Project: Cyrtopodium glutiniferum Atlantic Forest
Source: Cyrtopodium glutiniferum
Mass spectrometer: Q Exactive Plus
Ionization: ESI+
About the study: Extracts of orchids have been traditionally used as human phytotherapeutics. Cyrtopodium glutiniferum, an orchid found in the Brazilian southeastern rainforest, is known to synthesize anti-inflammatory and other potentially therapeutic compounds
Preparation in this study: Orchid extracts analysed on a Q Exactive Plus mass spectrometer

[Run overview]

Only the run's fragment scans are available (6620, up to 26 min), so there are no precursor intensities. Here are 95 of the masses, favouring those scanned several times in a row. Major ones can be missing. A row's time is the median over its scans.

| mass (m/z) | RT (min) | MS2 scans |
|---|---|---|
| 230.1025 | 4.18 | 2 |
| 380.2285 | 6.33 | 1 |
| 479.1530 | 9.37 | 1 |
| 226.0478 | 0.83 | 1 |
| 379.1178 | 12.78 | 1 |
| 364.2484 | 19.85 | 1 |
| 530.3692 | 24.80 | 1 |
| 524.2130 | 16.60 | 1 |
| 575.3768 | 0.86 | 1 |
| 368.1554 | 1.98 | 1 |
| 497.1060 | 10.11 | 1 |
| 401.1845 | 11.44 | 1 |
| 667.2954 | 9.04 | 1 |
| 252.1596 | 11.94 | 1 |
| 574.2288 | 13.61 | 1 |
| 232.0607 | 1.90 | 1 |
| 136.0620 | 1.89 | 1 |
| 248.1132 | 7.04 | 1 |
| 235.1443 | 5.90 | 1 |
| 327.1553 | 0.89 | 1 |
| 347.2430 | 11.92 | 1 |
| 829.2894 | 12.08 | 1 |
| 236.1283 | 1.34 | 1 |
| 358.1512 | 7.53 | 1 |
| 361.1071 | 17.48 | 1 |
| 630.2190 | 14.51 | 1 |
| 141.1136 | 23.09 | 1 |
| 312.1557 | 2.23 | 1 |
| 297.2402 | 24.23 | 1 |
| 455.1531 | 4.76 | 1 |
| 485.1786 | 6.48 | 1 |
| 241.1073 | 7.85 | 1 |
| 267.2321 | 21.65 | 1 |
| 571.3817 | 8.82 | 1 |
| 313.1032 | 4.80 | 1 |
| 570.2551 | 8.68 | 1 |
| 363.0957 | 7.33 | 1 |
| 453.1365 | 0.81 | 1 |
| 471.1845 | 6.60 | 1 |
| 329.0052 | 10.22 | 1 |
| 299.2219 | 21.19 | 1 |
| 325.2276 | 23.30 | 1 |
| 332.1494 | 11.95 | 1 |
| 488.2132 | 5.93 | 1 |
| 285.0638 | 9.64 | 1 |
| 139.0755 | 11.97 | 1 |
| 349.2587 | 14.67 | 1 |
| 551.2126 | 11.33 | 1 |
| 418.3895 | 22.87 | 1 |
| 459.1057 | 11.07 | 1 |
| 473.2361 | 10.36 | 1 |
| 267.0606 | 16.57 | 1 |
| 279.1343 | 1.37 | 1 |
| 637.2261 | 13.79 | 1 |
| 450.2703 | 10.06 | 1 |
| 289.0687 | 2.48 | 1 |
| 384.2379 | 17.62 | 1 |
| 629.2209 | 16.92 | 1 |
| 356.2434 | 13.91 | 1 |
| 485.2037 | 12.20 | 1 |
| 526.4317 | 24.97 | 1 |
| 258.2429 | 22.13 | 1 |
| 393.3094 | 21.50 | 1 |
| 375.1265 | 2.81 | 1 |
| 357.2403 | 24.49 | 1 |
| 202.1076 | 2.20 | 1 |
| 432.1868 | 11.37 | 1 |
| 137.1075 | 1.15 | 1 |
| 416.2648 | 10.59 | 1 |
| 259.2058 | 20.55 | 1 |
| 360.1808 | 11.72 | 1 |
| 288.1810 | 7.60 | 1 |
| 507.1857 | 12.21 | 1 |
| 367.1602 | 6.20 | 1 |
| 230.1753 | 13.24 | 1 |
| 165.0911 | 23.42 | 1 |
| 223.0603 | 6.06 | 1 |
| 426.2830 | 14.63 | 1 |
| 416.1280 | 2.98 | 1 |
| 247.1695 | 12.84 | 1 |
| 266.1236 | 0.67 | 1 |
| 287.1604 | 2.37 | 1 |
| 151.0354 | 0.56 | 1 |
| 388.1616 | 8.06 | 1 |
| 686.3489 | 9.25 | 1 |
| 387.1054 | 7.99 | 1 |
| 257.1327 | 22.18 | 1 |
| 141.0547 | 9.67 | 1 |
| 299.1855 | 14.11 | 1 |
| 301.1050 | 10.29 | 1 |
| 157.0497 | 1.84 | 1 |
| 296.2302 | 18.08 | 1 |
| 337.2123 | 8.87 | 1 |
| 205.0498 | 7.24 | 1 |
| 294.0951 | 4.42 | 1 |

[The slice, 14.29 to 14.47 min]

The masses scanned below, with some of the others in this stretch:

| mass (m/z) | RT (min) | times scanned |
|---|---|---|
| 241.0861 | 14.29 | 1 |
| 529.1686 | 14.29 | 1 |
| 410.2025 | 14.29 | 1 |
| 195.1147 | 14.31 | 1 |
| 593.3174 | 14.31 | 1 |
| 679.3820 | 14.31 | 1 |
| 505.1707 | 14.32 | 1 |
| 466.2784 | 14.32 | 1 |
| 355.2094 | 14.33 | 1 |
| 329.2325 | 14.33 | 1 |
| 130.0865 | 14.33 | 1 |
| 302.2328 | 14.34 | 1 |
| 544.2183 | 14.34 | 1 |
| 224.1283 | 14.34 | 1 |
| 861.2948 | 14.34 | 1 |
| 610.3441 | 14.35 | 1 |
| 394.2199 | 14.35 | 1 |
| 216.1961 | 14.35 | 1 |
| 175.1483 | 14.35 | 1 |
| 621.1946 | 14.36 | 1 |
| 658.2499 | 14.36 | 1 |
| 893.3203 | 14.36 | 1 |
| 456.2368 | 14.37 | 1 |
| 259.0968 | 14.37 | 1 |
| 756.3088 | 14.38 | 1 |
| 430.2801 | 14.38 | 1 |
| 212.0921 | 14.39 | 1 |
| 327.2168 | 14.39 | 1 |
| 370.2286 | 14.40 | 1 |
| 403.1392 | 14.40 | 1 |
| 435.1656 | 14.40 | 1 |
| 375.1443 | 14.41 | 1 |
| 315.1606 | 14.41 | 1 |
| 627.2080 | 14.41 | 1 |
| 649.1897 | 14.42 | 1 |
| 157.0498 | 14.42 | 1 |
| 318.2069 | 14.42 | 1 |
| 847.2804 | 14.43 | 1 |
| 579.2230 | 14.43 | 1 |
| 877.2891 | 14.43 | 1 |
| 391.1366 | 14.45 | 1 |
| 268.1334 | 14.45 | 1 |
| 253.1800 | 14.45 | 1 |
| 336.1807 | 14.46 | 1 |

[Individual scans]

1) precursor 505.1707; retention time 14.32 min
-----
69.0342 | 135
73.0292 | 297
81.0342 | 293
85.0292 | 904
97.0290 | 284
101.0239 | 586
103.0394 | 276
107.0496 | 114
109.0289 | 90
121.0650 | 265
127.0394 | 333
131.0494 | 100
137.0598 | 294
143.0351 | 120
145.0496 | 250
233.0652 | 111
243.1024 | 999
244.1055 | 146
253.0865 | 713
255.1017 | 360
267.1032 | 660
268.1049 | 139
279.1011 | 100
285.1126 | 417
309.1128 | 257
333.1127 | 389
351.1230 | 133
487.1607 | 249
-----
Composition C25H29O11+; not identified further. Class: Stilbenes.
Fragment ions: 69.0342 C4H5O+; 73.0292 C3H5O2+; 81.0342 C5H5O+; 85.0292 C4H5O2+; 97.0290 C5H5O2+; 101.0239 C4H5O3+; 103.0394 C4H7O3+; 107.0496 C7H7O+; 109.0289 C6H5O2+; 121.0650 C8H9O+; 127.0394 C6H7O3+; 131.0494 C9H7O+; 137.0598 C8H9O2+; 143.0351 C6H7O4+; 145.0496 C6H9O4+; 243.1024 C15H15O3+; 253.0865 C16H13O3+; 255.1017 C16H15O3+; 267.1032 C17H15O3+; 285.1126 C17H17O4+; 309.1128 C19H17O4+; 487.1607 C25H27O10+ (H2O lost)

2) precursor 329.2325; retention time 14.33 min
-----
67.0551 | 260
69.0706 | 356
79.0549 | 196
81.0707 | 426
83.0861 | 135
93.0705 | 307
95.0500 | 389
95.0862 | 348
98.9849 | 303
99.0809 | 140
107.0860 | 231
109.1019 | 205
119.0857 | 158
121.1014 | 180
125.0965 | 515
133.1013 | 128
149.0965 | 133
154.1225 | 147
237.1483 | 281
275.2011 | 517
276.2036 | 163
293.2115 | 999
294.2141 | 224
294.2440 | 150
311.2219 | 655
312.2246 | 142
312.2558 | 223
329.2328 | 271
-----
Composition C18H33O5+; not identified further.
Fragment ions: 67.0551 C5H7+; 69.0706 C5H9+; 79.0549 C6H7+; 81.0707 C6H9+; 83.0861 C6H11+; 93.0705 C7H9+; 95.0500 C6H7O+; 95.0862 C7H11+; 99.0809 C6H11O+; 107.0860 C8H11+; 109.1019 C8H13+; 119.0857 C9H11+; 121.1014 C9H13+; 125.0965 C8H13O+; 133.1013 C10H13+; 149.0965 C10H13O+; 275.2011 C18H27O2+ (3 H2O lost); 293.2115 C18H29O3+ (2 H2O lost); 329.2328 C18H33O5+ precursor

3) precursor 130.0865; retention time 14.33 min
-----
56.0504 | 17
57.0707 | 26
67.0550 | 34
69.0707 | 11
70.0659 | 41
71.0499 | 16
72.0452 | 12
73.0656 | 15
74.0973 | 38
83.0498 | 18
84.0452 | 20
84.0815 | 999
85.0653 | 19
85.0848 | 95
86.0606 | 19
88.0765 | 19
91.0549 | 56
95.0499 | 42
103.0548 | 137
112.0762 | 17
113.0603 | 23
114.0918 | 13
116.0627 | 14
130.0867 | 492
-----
Likely formula C6H11NO2 ([M+H]+, ion C6H12NO2+).
Fragment ions: 70.0659 C4H8N+ (C2H4O2 lost); 84.0815 C5H10N+ (CH2O2 lost); 95.0499 C6H7O+ (H2O + NH3 lost); 130.0867 C6H12NO2+ precursor

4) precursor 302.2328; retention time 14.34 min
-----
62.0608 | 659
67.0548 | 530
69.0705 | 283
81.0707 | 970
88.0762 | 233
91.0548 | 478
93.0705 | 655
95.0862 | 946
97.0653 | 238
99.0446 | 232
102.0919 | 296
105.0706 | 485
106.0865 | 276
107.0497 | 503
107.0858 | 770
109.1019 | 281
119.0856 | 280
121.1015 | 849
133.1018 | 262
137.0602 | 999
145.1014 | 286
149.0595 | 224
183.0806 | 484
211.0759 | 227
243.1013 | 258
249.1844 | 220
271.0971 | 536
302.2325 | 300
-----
Composition C16H32NO4+; not identified further.
Fragment ions: 62.0608 C2H8NO+; 67.0548 C5H7+; 69.0705 C5H9+; 81.0707 C6H9+; 88.0762 C4H10NO+; 91.0548 C7H7+; 93.0705 C7H9+; 95.0862 C7H11+; 97.0653 C6H9O+; 99.0446 C5H7O2+; 102.0919 C5H12NO+; 105.0706 C8H9+; 106.0865 C4H12NO2+; 107.0497 C7H7O+; 107.0858 C8H11+; 109.1019 C8H13+; 119.0856 C9H11+; 121.1015 C9H13+; 133.1018 C10H13+; 137.0602 C8H9O2+; 145.1014 C11H13+; 149.0595 C9H9O2+; 302.2325 C16H32NO4+ precursor

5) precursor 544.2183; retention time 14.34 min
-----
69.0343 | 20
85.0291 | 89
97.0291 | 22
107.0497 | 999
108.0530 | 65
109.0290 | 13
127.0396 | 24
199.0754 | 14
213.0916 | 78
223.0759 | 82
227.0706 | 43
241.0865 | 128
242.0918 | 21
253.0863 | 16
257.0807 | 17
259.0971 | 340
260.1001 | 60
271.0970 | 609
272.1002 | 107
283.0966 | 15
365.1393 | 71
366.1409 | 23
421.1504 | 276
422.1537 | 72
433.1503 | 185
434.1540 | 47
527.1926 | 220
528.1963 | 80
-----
Likely formula C28H30O10 ([M+NH4]+, ion C28H34NO10+).
Fragment ions: 85.0291 C4H5O2+; 107.0497 C7H7O+; 213.0916 C14H13O2+; 223.0759 C15H11O2+; 227.0706 C14H11O3+; 241.0865 C15H13O3+; 259.0971 C15H15O4+; 271.0970 C16H15O4+; 365.1393 C22H21O5+; 421.1504 C21H25O9+; 433.1503 C22H25O9+; 527.1926 C28H31O10+ (NH3 lost)

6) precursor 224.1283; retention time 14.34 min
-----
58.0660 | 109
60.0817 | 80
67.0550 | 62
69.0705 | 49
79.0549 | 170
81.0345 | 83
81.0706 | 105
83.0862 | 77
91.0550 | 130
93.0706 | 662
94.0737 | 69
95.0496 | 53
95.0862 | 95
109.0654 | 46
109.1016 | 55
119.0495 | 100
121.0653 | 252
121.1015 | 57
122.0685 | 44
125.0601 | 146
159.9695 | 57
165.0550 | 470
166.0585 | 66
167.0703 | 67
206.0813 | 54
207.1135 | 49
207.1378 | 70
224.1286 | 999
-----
Composition C12H18NO3+; not identified further.
Fragment ions: 58.0660 C3H8N+; 60.0817 C3H10N+; 67.0550 C5H7+; 69.0705 C5H9+; 79.0549 C6H7+; 81.0345 C5H5O+; 81.0706 C6H9+; 83.0862 C6H11+; 91.0550 C7H7+; 93.0706 C7H9+; 95.0496 C6H7O+; 95.0862 C7H11+; 109.0654 C7H9O+; 109.1016 C8H13+; 119.0495 C8H7O+; 121.0653 C8H9O+; 121.1015 C9H13+; 125.0601 C7H9O2+ (C5H9NO lost); 165.0550 C9H9O3+ (C3H9N lost); 167.0703 C9H11O3+ (C3H7N lost); 224.1286 C12H18NO3+ precursor
Structure candidates for C12H18NO3 [M]+, most likely first: tyrosine betaine, C[N+](C)(C)C(Cc1ccc(O)cc1)C(=O)O (0.10); C[N+](C)(C)CC(OC(=O)O)c1ccccc1 (in silico) (0.05); not listed (0.85)

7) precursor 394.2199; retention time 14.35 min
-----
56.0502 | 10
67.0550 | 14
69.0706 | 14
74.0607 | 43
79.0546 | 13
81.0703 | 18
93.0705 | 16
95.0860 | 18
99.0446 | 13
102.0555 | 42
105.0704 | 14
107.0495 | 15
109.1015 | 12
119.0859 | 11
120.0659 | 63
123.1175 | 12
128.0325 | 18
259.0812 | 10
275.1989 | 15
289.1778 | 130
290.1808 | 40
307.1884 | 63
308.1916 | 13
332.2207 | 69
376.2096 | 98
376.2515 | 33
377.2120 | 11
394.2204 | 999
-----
Likely formula C19H33NO6 ([M+Na]+, ion C19H33NNaO6+).
Fragment ions: 56.0502 C3H6N+; 67.0550 C5H7+; 69.0706 C5H9+; 74.0607 C3H8NO+; 79.0546 C6H7+; 81.0703 C6H9+; 93.0705 C7H9+; 95.0860 C7H11+; 99.0446 C5H7O2+; 102.0555 C4H8NO2+; 105.0704 C8H9+; 107.0495 C7H7O+; 109.1015 C8H13+; 119.0859 C9H11+; 120.0659 C4H10NO3+; 123.1175 C9H15+; 128.0325 C3H7NNaO3+; 275.1989 C16H28NaO2+; 289.1778 C16H26NaO3+; 307.1884 C16H28NaO4+ (C3H5NO2 lost); 332.2207 C18H31NNaO3+ (CH2O3 lost); 394.2204 C19H33NNaO6+ precursor

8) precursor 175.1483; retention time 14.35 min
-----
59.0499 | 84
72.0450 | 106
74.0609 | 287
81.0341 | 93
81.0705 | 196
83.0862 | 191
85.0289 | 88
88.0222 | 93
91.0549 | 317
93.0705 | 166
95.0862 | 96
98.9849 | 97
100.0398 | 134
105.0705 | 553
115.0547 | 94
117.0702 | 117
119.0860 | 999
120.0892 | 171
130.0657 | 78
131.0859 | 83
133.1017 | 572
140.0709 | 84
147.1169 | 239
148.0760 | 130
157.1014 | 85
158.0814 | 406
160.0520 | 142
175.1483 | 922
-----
Composition C13H19+; not identified further.
Fragment ions: 81.0705 C6H9+ (C7H10 lost); 83.0862 C6H11+ (C7H8 lost); 91.0549 C7H7+ (C6H12 lost); 93.0705 C7H9+ (C6H10 lost); 95.0862 C7H11+ (C6H8 lost); 105.0705 C8H9+ (C5H10 lost); 117.0702 C9H9+ (C4H10 lost); 119.0860 C9H11+ (C4H8 lost); 131.0859 C10H11+ (C3H8 lost); 133.1017 C10H13+ (C3H6 lost); 147.1169 C11H15+ (C2H4 lost); 175.1483 C13H19+ precursor

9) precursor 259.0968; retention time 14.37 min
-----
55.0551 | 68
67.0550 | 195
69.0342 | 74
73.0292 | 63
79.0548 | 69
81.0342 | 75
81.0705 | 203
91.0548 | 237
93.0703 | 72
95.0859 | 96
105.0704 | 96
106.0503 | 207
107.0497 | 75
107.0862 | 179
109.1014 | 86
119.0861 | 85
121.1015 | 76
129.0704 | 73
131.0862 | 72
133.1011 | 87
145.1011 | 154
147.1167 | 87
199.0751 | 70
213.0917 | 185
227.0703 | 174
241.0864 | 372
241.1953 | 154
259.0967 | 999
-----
Composition C15H15O4+; not identified further.
Fragment ions: 55.0551 C4H7+; 67.0550 C5H7+; 69.0342 C4H5O+; 73.0292 C3H5O2+; 79.0548 C6H7+; 81.0342 C5H5O+; 81.0705 C6H9+; 91.0548 C7H7+; 93.0703 C7H9+; 95.0859 C7H11+; 105.0704 C8H9+; 107.0497 C7H7O+; 107.0862 C8H11+; 119.0861 C9H11+; 129.0704 C10H9+; 131.0862 C10H11+; 145.1011 C11H13+; 213.0917 C14H13O2+ (CH2O2 lost); 227.0703 C14H11O3+ (CH4O lost); 241.0864 C15H13O3+ (H2O lost); 259.0967 C15H15O4+ precursor
Structure candidates for C15H14O4 [M+H]+, most likely first: Rhapontigenin, COc1ccc(C=Cc2cc(O)cc(O)c2)cc1O (0.16); Isorhapontigenin, COc1cc(C=Cc2cc(O)cc(O)c2)ccc1O (0.13); not listed (0.71)

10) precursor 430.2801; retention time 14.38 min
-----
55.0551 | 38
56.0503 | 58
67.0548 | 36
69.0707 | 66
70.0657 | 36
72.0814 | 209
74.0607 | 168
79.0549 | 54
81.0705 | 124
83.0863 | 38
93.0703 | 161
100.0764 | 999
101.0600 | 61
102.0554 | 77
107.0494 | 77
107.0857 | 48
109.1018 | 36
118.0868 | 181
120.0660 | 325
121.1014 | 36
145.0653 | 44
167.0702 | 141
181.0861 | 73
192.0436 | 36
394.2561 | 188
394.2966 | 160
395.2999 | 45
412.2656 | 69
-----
Likely formula C22H39NO7 ([M+H]+, ion C22H40NO7+).
Fragment ions: 56.0503 C3H6N+; 69.0707 C5H9+; 72.0814 C4H10N+; 74.0607 C3H8NO+; 79.0549 C6H7+; 81.0705 C6H9+; 93.0703 C7H9+; 100.0764 C5H10NO+; 101.0600 C5H9O2+; 102.0554 C4H8NO2+; 107.0494 C7H7O+; 107.0857 C8H11+; 118.0868 C5H12NO2+; 120.0660 C4H10NO3+; 145.0653 C10H9O+; 167.0702 C9H11O3+; 181.0861 C10H13O3+

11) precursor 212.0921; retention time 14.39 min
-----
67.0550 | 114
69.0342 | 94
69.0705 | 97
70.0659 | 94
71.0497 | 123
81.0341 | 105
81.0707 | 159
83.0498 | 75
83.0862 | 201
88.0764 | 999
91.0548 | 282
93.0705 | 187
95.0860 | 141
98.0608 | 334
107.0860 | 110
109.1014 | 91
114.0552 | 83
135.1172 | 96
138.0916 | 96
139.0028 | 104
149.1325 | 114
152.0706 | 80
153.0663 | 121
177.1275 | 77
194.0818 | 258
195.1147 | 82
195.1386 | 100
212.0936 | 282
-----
Composition C10H14NO4+; not identified further.
Fragment ions: 67.0550 C5H7+; 69.0342 C4H5O+; 69.0705 C5H9+; 70.0659 C4H8N+; 71.0497 C4H7O+; 81.0341 C5H5O+; 81.0707 C6H9+; 83.0498 C5H7O+; 83.0862 C6H11+; 88.0764 C4H10NO+; 91.0548 C7H7+; 93.0705 C7H9+; 95.0860 C7H11+; 98.0608 C5H8NO+; 107.0860 C8H11+; 109.1014 C8H13+; 114.0552 C5H8NO2+ (C5H6O2 lost); 138.0916 C8H12NO+ (C2H2O3 lost); 152.0706 C8H10NO2+ (C2H4O2 lost); 194.0818 C10H12NO3+ (H2O lost); 212.0936 C10H14NO4+ precursor

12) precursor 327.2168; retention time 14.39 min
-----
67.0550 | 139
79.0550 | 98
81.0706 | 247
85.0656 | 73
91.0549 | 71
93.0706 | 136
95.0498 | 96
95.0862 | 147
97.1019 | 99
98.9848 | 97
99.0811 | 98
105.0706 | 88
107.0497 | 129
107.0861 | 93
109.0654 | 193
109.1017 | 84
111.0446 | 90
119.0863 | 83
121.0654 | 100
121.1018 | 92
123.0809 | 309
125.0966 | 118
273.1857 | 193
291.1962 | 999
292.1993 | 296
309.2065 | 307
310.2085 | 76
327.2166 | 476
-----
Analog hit: FA 18:2;O3 | [M+H-H2O]+ | delta +15.9949 | +O. (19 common, 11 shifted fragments) Ion formula C18H31O5+. The scaffold is a hypothesis.
Fragment ions: 67.0550 C5H7+; 79.0550 C6H7+; 81.0706 C6H9+; 85.0656 C5H9O+; 91.0549 C7H7+; 93.0706 C7H9+; 95.0498 C6H7O+; 95.0862 C7H11+; 97.1019 C7H13+; 99.0811 C6H11O+; 105.0706 C8H9+; 107.0497 C7H7O+; 107.0861 C8H11+; 109.0654 C7H9O+; 109.1017 C8H13+; 111.0446 C6H7O2+; 119.0863 C9H11+; 121.0654 C8H9O+; 121.1018 C9H13+; 123.0809 C8H11O+; 125.0966 C8H13O+; 273.1857 C18H25O2+ (3 H2O lost); 291.1962 C18H27O3+ (2 H2O lost); 309.2065 C18H29O4+ (H2O lost); 327.2166 C18H31O5+ precursor

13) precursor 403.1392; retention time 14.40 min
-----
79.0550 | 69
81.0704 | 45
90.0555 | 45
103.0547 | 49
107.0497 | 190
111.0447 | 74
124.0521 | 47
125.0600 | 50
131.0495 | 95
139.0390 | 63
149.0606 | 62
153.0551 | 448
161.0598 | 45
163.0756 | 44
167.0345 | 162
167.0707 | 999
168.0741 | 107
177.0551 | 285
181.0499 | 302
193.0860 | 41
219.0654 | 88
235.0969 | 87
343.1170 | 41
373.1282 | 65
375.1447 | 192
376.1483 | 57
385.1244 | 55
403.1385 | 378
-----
Composition C21H23O8+; not identified further.
Fragment ions: 79.0550 C6H7+; 81.0704 C6H9+; 103.0547 C8H7+; 107.0497 C7H7O+; 111.0447 C6H7O2+; 125.0600 C7H9O2+; 131.0495 C9H7O+; 139.0390 C7H7O3+; 149.0606 C9H9O2+; 153.0551 C8H9O3+; 161.0598 C10H9O2+; 163.0756 C10H11O2+; 167.0345 C8H7O4+; 167.0707 C9H11O3+; 177.0551 C10H9O3+; 181.0499 C9H9O4+; 193.0860 C11H13O3+; 219.0654 C12H11O4+; 235.0969 C13H15O4+; 375.1447 C20H23O7+ (CO lost); 403.1385 C21H23O8+ precursor

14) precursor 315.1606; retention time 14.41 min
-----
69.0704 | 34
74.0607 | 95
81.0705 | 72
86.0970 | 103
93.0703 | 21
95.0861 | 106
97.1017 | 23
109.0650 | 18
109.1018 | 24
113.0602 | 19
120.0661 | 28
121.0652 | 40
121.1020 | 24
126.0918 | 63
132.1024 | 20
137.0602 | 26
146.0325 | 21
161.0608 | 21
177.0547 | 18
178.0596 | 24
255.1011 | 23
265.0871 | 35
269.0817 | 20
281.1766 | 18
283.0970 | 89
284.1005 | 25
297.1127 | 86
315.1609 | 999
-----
By mass alone: 137.0602 C8H9O2+, 132.1024 C6H14NO2+, 121.1020 C9H13+, 121.0652 C8H9O+, 120.0661 C4H10NO3+, 113.0602 C6H9O2+, 109.1018 C8H13+, 109.0650 C7H9O+, 97.1017 C7H13+, 95.0861 C7H11+, 93.0703 C7H9+, 86.0970 C5H12N+, 81.0705 C6H9+, 74.0607 C3H8NO+, 69.0704 C5H9+.

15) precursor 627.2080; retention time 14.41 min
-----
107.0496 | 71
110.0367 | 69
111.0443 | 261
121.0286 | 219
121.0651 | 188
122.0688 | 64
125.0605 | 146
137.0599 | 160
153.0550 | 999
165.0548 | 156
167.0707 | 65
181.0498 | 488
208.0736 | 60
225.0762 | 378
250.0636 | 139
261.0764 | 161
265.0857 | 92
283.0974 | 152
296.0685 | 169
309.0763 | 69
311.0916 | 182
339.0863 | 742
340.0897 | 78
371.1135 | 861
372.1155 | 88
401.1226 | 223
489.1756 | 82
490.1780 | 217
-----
By mass alone: 153.0550 C8H9O3+, 125.0605 C7H9O2+, 121.0651 C8H9O+, 121.0286 C7H5O2+, 111.0443 C6H7O2+, 107.0496 C7H7O+.

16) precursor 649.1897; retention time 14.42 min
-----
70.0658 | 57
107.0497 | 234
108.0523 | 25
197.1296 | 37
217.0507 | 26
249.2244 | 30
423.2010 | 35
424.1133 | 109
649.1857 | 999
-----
By mass alone: 107.0497 C7H7O+, 70.0658 C4H8N+.

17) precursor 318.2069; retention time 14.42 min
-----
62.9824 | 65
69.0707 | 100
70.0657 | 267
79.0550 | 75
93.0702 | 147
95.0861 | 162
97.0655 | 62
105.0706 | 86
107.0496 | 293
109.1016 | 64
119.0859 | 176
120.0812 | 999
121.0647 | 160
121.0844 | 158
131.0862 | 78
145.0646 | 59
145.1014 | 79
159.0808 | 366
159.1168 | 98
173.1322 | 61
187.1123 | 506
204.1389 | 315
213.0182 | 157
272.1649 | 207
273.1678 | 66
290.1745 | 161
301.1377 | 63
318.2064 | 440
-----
Composition C19H28NO3+; not identified further.
Fragment ions: 69.0707 C5H9+; 70.0657 C4H8N+; 79.0550 C6H7+; 93.0702 C7H9+; 95.0861 C7H11+; 97.0655 C6H9O+; 105.0706 C8H9+; 107.0496 C7H7O+; 109.1016 C8H13+; 119.0859 C9H11+; 120.0812 C8H10N+; 121.0647 C8H9O+; 131.0862 C10H11+; 145.0646 C10H9O+; 145.1014 C11H13+; 159.0808 C11H11O+; 159.1168 C12H15+; 173.1322 C13H17+; 187.1123 C13H15O+; 204.1389 C13H18NO+; 272.1649 C17H22NO2+ (C2H6O lost); 318.2064 C19H28NO3+ precursor

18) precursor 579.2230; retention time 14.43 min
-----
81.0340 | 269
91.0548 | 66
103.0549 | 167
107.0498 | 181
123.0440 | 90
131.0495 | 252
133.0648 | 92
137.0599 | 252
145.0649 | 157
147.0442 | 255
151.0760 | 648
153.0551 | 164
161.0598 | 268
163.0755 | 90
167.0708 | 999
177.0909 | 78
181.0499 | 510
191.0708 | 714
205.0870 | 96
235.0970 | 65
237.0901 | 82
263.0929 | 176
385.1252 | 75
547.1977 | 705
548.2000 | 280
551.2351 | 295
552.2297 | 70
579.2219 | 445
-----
Composition C32H35O10+; not identified further.
Fragment ions: 81.0340 C5H5O+; 91.0548 C7H7+; 103.0549 C8H7+; 107.0498 C7H7O+; 123.0440 C7H7O2+; 131.0495 C9H7O+; 133.0648 C9H9O+; 137.0599 C8H9O2+; 145.0649 C10H9O+; 147.0442 C9H7O2+; 151.0760 C9H11O2+; 153.0551 C8H9O3+; 161.0598 C10H9O2+; 163.0755 C10H11O2+; 167.0708 C9H11O3+; 177.0909 C11H13O2+; 181.0499 C9H9O4+; 191.0708 C11H11O3+; 205.0870 C12H13O3+; 235.0970 C13H15O4+; 263.0929 C14H15O5+; 547.1977 C31H31O9+ (CH4O lost); 579.2219 C32H35O10+ precursor

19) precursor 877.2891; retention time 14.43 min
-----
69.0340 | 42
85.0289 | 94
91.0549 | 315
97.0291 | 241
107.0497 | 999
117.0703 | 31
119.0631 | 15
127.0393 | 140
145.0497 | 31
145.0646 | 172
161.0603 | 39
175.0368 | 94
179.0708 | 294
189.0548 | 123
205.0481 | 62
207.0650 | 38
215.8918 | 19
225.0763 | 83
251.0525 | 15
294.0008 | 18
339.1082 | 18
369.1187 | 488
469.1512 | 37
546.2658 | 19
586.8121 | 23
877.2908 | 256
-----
By mass alone: 127.0393 C6H7O3+, 107.0497 C7H7O+, 97.0291 C5H5O2+, 91.0549 C7H7+, 85.0289 C4H5O2+.

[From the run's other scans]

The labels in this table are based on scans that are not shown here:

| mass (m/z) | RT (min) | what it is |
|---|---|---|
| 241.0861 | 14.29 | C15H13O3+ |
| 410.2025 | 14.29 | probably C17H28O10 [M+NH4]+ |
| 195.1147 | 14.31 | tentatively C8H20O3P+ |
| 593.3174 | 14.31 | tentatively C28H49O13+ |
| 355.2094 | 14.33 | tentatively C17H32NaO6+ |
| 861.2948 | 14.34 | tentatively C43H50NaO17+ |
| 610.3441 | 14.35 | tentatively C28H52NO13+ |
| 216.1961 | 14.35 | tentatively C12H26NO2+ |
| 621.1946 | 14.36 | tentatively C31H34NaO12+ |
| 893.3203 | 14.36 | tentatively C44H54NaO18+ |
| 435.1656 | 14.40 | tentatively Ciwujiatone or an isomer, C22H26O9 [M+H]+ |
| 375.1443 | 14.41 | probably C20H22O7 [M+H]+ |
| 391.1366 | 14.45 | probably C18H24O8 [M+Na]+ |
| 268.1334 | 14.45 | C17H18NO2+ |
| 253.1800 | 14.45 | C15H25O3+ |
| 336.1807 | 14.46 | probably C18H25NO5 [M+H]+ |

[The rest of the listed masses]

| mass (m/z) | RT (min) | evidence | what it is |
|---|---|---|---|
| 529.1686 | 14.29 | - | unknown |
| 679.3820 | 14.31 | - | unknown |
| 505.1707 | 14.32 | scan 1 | C25H29O11+ |
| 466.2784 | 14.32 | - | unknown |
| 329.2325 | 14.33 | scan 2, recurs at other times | C18H33O5+ (perhaps background, or a peak's tail) |
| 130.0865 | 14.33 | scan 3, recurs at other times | probably C6H11NO2 [M+H]+ (perhaps background, or a peak's tail) |
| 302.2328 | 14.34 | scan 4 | C16H32NO4+ |
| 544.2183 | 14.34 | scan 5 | probably C28H30O10 [M+NH4]+ |
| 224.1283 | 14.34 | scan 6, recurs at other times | C12H18NO3+ (perhaps background, or a peak's tail) |
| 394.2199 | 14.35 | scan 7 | probably C19H33NO6 [M+Na]+ |
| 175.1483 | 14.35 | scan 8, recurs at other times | C13H19+ (perhaps background, or a peak's tail) |
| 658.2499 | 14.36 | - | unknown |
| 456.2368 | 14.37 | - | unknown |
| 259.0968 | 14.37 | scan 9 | C15H15O4+ |
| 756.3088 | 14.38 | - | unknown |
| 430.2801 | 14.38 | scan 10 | probably C22H39NO7 [M+H]+ |
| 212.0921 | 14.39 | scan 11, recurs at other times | C10H14NO4+ (perhaps background, or a peak's tail) |
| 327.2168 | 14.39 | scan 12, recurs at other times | C18H31O5+ (perhaps background, or a peak's tail) |
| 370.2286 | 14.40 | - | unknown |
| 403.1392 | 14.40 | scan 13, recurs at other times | C21H23O8+ (perhaps background, or a peak's tail) |
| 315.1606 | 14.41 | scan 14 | unknown |
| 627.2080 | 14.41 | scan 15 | unknown |
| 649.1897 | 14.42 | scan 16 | unknown |
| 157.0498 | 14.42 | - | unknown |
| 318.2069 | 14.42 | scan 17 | C19H28NO3+ |
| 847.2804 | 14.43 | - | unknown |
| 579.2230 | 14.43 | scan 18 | C32H35O10+ |
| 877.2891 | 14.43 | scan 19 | unknown |